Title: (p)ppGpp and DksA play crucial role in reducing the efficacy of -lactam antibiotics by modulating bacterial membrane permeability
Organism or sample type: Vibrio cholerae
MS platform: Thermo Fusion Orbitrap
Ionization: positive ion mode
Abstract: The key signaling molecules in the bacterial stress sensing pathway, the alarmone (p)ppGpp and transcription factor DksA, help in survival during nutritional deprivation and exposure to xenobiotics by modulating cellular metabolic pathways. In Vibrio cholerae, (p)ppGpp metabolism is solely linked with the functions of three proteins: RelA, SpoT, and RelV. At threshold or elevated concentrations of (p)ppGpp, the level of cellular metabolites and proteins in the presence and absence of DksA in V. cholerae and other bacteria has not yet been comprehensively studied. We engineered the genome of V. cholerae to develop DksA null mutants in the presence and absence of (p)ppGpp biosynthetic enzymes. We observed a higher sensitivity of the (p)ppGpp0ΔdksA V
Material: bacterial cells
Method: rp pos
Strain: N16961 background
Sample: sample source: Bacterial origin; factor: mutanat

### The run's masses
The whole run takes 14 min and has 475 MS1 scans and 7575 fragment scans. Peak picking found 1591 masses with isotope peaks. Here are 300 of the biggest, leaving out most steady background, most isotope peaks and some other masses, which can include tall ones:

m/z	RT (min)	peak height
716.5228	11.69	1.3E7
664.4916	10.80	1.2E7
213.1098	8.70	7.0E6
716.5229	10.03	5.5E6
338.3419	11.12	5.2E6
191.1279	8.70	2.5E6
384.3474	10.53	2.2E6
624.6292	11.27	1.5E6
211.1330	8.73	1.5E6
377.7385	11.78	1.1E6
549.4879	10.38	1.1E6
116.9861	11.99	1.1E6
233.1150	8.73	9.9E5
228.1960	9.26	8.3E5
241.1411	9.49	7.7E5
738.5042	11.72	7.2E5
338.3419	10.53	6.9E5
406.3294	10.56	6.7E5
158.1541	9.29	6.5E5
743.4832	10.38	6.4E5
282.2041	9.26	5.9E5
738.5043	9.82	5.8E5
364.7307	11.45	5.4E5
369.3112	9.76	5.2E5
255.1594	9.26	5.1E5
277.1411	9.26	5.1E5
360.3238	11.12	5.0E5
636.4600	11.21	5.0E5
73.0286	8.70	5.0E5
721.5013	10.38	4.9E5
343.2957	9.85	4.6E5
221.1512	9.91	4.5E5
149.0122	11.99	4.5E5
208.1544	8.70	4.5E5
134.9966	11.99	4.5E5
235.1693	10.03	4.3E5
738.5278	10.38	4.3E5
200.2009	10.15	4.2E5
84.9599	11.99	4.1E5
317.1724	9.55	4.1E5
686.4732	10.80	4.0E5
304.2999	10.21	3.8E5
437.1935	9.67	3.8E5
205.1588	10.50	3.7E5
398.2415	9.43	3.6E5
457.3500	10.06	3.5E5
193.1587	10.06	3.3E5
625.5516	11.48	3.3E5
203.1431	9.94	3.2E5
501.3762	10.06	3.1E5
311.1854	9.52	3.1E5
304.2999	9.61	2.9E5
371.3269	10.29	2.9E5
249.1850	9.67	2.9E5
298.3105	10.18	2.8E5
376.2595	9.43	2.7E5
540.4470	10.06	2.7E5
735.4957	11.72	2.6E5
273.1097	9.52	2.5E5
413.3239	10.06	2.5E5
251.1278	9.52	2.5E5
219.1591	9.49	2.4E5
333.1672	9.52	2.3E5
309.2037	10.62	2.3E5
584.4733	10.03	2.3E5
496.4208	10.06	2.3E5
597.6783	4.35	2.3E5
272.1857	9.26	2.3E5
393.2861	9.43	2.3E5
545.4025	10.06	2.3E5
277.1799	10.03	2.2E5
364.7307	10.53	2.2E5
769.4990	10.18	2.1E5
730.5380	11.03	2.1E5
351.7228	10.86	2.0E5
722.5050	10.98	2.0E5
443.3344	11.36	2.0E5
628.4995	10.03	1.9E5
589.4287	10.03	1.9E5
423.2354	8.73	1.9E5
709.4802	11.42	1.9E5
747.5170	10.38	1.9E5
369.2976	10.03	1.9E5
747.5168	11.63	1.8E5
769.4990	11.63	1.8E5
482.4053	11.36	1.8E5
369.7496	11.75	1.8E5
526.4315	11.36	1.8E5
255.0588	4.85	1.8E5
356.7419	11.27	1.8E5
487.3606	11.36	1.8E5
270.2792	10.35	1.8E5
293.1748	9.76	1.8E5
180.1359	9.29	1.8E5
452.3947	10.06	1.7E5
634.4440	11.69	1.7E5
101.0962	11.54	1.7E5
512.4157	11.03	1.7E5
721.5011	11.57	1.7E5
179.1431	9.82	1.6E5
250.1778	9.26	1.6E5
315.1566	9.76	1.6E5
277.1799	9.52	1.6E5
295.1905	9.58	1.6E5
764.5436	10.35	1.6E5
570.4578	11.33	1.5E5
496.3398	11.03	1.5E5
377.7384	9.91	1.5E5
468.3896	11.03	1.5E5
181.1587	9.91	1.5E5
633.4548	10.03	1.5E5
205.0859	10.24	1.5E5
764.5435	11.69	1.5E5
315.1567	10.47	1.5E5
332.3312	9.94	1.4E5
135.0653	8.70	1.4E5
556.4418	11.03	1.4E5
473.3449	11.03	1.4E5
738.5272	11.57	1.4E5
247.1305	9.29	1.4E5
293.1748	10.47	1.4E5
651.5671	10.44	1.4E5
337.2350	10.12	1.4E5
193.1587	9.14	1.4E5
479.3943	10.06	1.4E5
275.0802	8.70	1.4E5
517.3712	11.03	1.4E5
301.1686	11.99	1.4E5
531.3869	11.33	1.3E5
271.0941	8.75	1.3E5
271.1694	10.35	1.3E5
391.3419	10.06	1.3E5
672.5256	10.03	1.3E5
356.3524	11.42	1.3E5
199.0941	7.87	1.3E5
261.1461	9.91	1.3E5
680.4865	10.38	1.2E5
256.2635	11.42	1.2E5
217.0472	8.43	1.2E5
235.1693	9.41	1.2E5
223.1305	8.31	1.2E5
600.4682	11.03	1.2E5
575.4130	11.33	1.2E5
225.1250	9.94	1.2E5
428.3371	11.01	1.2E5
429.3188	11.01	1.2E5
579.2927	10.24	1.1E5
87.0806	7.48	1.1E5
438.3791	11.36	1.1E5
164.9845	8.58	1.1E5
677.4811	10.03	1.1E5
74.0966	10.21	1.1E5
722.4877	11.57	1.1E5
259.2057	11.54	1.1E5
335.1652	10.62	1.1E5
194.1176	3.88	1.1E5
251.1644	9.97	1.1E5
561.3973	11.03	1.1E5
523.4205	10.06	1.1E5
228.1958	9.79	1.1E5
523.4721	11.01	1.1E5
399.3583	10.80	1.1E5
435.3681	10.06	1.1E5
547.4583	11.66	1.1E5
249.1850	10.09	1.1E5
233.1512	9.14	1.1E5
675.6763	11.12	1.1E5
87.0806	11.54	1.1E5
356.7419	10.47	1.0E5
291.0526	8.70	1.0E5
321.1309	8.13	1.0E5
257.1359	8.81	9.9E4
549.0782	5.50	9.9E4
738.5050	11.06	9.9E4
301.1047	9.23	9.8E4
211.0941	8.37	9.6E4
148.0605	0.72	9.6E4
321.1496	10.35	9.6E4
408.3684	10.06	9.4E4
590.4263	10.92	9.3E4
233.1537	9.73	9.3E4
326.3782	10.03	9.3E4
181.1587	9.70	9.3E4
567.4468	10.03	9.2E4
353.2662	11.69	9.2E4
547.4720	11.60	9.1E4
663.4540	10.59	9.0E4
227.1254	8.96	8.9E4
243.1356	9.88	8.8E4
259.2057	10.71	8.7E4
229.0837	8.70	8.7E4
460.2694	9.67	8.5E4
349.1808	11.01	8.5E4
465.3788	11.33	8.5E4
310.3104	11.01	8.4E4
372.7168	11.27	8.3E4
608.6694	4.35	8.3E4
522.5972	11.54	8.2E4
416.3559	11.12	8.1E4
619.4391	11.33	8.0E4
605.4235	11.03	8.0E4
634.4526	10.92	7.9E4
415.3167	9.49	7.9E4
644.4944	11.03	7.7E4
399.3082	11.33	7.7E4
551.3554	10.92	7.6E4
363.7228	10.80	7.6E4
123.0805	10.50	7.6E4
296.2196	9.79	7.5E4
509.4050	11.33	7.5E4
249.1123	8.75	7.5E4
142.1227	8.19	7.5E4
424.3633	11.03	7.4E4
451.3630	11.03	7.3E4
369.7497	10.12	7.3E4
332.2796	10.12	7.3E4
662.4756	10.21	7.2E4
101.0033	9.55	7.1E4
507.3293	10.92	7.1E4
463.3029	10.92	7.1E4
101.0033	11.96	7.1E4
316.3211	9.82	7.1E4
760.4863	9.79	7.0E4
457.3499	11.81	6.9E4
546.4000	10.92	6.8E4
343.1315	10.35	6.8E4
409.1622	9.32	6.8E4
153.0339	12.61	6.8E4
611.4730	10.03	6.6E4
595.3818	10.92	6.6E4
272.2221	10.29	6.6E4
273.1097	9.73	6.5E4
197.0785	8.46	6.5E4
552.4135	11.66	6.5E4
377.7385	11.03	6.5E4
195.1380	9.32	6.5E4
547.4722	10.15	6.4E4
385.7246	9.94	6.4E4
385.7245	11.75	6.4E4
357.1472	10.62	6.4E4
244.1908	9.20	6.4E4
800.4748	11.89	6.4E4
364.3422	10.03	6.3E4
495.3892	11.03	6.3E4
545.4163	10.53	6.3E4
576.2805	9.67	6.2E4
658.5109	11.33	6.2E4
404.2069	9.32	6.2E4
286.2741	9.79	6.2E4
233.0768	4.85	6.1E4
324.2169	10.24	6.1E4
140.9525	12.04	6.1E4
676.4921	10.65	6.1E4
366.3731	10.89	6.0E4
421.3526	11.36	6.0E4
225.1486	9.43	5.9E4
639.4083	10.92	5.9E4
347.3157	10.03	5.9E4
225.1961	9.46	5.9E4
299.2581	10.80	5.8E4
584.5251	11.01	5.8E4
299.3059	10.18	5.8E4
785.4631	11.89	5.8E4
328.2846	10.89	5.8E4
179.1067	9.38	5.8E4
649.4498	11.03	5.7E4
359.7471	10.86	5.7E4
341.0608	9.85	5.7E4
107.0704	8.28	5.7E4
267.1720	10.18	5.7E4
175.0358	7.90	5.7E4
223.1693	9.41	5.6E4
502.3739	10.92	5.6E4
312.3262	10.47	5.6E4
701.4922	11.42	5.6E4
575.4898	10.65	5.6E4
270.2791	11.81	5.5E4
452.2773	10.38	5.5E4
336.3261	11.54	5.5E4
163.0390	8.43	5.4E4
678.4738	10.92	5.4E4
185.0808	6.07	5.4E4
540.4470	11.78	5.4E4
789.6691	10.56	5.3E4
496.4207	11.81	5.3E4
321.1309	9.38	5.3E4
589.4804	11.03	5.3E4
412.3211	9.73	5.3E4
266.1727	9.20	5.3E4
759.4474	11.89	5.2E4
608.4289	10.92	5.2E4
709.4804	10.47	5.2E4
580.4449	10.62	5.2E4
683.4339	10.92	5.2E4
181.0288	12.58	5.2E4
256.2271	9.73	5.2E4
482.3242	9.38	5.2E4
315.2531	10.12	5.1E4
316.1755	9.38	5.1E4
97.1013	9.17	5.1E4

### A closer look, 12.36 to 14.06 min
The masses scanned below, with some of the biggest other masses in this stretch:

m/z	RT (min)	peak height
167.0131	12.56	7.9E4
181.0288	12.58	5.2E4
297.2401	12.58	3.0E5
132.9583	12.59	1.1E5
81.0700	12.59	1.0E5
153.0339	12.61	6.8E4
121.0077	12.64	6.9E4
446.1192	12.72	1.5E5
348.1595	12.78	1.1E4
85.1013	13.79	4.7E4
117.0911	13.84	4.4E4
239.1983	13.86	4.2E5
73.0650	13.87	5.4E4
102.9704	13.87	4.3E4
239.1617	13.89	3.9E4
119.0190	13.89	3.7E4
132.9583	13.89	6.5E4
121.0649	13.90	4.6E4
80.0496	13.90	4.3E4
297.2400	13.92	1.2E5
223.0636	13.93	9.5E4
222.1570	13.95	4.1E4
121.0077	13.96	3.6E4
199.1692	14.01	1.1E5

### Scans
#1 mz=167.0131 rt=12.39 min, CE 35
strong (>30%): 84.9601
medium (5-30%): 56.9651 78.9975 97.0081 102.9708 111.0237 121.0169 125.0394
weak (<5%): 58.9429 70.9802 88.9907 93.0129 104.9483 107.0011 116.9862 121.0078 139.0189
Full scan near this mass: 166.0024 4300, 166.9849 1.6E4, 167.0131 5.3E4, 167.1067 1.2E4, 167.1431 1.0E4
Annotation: Reads as calcium adduct ion (CaC5H7N2O2+).

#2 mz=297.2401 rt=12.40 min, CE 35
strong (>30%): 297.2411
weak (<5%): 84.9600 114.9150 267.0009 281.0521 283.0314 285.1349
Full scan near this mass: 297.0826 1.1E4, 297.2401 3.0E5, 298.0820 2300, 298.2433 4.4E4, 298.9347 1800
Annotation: The ion is C16H34NaO3+. This ion alone may not settle the call.

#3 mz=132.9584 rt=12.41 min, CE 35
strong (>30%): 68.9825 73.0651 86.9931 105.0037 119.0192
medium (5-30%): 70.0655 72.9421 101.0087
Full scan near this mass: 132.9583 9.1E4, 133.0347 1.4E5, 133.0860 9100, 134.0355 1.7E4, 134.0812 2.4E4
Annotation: No formula scored well. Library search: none. The spectrum may be mixed.

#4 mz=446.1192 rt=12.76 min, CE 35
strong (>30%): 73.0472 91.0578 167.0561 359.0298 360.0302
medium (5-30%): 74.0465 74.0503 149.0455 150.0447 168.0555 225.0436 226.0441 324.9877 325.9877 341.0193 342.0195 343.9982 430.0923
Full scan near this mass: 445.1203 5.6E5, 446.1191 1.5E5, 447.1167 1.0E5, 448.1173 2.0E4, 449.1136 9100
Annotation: Reads as siloxane background ion.

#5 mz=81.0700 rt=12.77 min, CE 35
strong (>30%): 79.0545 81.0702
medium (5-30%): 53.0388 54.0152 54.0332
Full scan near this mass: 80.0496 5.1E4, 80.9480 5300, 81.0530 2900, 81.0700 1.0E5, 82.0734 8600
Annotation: The ion is C6H9+.

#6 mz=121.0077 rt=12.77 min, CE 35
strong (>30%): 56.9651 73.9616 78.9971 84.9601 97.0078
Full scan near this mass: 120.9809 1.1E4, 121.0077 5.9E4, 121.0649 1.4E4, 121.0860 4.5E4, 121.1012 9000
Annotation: Reads as inorganic or metal-containing ion. The spectrum may be mixed.

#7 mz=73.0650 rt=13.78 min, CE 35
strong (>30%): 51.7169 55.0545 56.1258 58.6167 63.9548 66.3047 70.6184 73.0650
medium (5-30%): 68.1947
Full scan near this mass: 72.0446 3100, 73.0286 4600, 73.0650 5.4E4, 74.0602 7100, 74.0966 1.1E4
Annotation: The ion is C4H9O+. Some main peaks are unassigned, so the spectrum may be mixed.

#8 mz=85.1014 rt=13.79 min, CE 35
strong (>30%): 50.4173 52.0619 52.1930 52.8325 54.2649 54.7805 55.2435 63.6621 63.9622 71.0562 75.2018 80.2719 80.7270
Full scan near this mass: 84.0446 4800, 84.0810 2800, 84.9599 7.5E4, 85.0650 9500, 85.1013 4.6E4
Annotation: Best ion formula, uncertain: C6H13+. Some main peaks are unassigned, so the spectrum may be mixed. The spectrum may be mixed.

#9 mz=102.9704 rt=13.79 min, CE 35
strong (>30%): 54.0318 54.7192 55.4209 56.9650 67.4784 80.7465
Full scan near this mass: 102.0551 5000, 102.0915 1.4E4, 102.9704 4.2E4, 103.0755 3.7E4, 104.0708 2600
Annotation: Reads as inorganic or metal-containing ion. A better scan would help confirm this.

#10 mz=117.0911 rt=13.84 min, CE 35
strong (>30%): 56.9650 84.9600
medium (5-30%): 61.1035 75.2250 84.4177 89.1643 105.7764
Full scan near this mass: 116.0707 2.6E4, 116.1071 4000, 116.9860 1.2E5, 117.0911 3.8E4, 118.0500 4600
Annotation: Best ion formula, uncertain: C6H13O2+. A better scan would help confirm this. Some main peaks are unassigned, so the spectrum may be mixed. The spectrum may be mixed.

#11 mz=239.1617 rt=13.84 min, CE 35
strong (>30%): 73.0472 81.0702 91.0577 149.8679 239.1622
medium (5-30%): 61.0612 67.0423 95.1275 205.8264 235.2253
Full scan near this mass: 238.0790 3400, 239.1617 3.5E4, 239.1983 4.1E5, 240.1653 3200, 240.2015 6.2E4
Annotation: Reads as siloxane background ion. A better scan would help confirm this. The spectrum may be mixed.

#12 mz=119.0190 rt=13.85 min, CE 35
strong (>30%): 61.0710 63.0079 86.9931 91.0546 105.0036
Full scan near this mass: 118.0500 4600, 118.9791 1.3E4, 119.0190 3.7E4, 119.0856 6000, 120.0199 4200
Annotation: Reads as magnesium adduct ion (MgC2H7O4+). A better scan would help confirm this.

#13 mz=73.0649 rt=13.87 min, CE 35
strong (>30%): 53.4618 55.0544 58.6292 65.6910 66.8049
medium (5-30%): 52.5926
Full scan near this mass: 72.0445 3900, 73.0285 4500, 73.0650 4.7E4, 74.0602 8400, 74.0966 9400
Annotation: The ion is C4H9O+. A better scan would help confirm this. Some main peaks are unassigned, so the spectrum may be mixed.

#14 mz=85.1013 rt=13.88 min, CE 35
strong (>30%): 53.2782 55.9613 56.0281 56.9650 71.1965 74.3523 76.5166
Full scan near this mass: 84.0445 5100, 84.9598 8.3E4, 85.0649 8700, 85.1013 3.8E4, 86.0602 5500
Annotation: The ion is C6H13+. Some main peaks are unassigned, so the spectrum may be mixed. The spectrum may be mixed.

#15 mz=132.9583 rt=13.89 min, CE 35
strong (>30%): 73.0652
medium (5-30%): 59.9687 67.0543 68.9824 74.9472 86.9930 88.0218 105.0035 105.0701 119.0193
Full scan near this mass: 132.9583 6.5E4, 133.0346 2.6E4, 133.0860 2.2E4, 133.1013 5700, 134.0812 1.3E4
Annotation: No formula scored well. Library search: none.

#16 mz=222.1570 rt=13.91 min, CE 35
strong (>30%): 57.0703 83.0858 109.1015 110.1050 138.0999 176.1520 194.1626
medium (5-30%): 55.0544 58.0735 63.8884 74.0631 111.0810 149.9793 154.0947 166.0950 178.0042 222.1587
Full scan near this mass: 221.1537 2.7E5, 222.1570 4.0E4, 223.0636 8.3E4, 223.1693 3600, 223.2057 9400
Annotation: The ion is C14H21O2+. The selected precursor is its M+1 isotope peak.

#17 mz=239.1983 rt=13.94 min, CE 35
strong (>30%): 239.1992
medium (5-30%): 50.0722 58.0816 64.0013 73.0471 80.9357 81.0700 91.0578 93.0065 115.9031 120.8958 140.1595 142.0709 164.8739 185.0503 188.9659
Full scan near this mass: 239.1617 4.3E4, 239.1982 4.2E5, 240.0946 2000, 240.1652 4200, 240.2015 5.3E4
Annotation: Reads as siloxane background ion. A better scan would help confirm this.

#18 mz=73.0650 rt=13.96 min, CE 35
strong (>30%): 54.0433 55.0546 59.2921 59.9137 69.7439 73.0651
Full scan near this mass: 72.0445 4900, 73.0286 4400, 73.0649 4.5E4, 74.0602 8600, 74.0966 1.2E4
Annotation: The ion is C4H9O+. Some main peaks are unassigned, so the spectrum may be mixed.

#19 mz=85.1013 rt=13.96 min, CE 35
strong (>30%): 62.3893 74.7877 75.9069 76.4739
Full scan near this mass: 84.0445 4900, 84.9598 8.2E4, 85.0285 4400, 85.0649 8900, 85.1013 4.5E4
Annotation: The ion is C6H13+. A better scan would help confirm this. Some main peaks are unassigned, so the spectrum may be mixed. The spectrum may be mixed.

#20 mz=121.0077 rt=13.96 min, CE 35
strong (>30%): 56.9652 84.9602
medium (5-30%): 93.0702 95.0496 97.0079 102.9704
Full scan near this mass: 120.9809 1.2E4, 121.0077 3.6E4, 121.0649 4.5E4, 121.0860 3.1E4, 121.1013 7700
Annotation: Reads as calcium adduct ion (CaC4H5N2+). The spectrum may be mixed.

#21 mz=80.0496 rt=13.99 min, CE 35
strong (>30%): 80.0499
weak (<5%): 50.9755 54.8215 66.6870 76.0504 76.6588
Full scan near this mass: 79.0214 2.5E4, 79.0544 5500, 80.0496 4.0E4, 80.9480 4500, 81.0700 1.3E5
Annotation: Best ion formula, uncertain: C5H6N+. A better scan would help confirm this.

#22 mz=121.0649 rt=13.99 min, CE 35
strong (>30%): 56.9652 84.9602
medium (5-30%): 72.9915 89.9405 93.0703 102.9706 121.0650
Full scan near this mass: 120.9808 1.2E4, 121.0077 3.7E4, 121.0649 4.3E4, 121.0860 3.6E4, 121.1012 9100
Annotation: Best ion formula, uncertain: C8H9O+. Possibly formed in the source. Some main peaks are unassigned, so the spectrum may be mixed. The spectrum may be mixed.

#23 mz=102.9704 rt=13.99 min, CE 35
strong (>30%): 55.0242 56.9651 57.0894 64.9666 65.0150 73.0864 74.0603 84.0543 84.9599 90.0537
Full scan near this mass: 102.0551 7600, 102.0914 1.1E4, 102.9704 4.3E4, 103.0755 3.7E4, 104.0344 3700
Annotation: Reads as inorganic or metal-containing ion. A better scan would help confirm this.

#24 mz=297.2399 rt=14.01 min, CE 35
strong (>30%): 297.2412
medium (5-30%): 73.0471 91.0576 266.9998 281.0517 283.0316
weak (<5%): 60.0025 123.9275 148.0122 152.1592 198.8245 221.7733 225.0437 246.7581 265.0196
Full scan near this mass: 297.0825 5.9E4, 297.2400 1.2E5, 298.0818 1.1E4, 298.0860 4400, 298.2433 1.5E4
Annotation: The ion is C16H34NaO3+. This ion alone may not settle the call.

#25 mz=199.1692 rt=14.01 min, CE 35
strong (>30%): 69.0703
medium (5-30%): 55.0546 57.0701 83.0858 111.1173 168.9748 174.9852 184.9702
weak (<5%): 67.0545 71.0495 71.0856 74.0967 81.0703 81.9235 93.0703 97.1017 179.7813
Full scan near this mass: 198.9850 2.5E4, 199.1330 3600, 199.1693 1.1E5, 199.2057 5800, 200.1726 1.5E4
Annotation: Ion C12H23O2+, likely [M+H]+ of C12H22O2; structure open.
Assigned peaks: 111.1173: C8H15+ (C4H8O2 lost) | 83.0858: C6H11+ | 69.0703: C5H9+ | 57.0701: C4H9+ | 55.0546: C4H7+

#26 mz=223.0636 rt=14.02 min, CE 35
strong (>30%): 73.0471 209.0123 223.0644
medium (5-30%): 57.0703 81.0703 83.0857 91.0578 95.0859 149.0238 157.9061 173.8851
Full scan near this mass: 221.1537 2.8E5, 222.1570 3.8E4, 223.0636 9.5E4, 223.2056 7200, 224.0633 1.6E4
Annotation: Reads as metal adduct ion.

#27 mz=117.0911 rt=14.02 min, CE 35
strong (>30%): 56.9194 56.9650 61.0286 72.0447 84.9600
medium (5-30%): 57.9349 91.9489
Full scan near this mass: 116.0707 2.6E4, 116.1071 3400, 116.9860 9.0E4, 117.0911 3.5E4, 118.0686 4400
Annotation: Ion C6H13O2+, likely [M+H]+ of C6H12O2; structure open. Some main peaks are unassigned, so the spectrum may be mixed. The spectrum may be mixed.

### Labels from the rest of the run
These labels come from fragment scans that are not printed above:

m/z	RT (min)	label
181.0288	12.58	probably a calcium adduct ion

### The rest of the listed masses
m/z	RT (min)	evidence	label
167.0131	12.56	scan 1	probably a calcium adduct ion
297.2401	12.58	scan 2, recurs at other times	probably C16H34NaO3+ (perhaps background, or a peak's tail)
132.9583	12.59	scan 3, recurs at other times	unknown (perhaps background, or a peak's tail)
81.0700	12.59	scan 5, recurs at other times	probably C6H9+ (perhaps background, or a peak's tail)
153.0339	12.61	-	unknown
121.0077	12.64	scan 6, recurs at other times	probably an inorganic or metal-containing ion (perhaps background, or a peak's tail)
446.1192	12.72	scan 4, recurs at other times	probably a siloxane background ion (perhaps background, or a peak's tail)
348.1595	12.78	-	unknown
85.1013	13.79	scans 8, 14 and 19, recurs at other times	tentatively C6H13+ (the spectrum may be mixed) (perhaps background, or a peak's tail)
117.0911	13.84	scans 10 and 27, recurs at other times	probably C6H12O2 [M+H]+ (the spectrum may be mixed) (perhaps background, or a peak's tail)
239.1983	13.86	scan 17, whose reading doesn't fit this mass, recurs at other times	unknown (perhaps background, or a peak's tail)
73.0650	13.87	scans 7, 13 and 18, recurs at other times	probably C4H9O+ (the spectrum may be mixed) (perhaps background, or a peak's tail)
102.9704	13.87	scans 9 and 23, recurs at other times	probably an inorganic or metal-containing ion (perhaps background, or a peak's tail)
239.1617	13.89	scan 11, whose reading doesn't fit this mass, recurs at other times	unknown (perhaps background, or a peak's tail)
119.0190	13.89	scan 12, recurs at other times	probably a magnesium adduct ion (perhaps background, or a peak's tail)
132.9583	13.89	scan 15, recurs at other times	unknown (perhaps background, or a peak's tail)
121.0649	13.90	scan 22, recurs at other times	tentatively C8H9O+ (the spectrum may be mixed) (perhaps background, or a peak's tail)
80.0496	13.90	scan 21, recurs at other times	tentatively C5H6N+ (perhaps background, or a peak's tail)
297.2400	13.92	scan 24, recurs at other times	probably C16H34NaO3+ (perhaps background, or a peak's tail)
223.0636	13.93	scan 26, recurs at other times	probably a metal adduct ion (perhaps background, or a peak's tail)
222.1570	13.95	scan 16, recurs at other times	perhaps an isotope peak of C14H21O2+ (perhaps background, or a peak's tail)
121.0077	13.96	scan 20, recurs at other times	probably a calcium adduct ion (perhaps background, or a peak's tail)
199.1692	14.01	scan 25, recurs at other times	probably C12H22O2 [M+H]+ (perhaps background, or a peak's tail)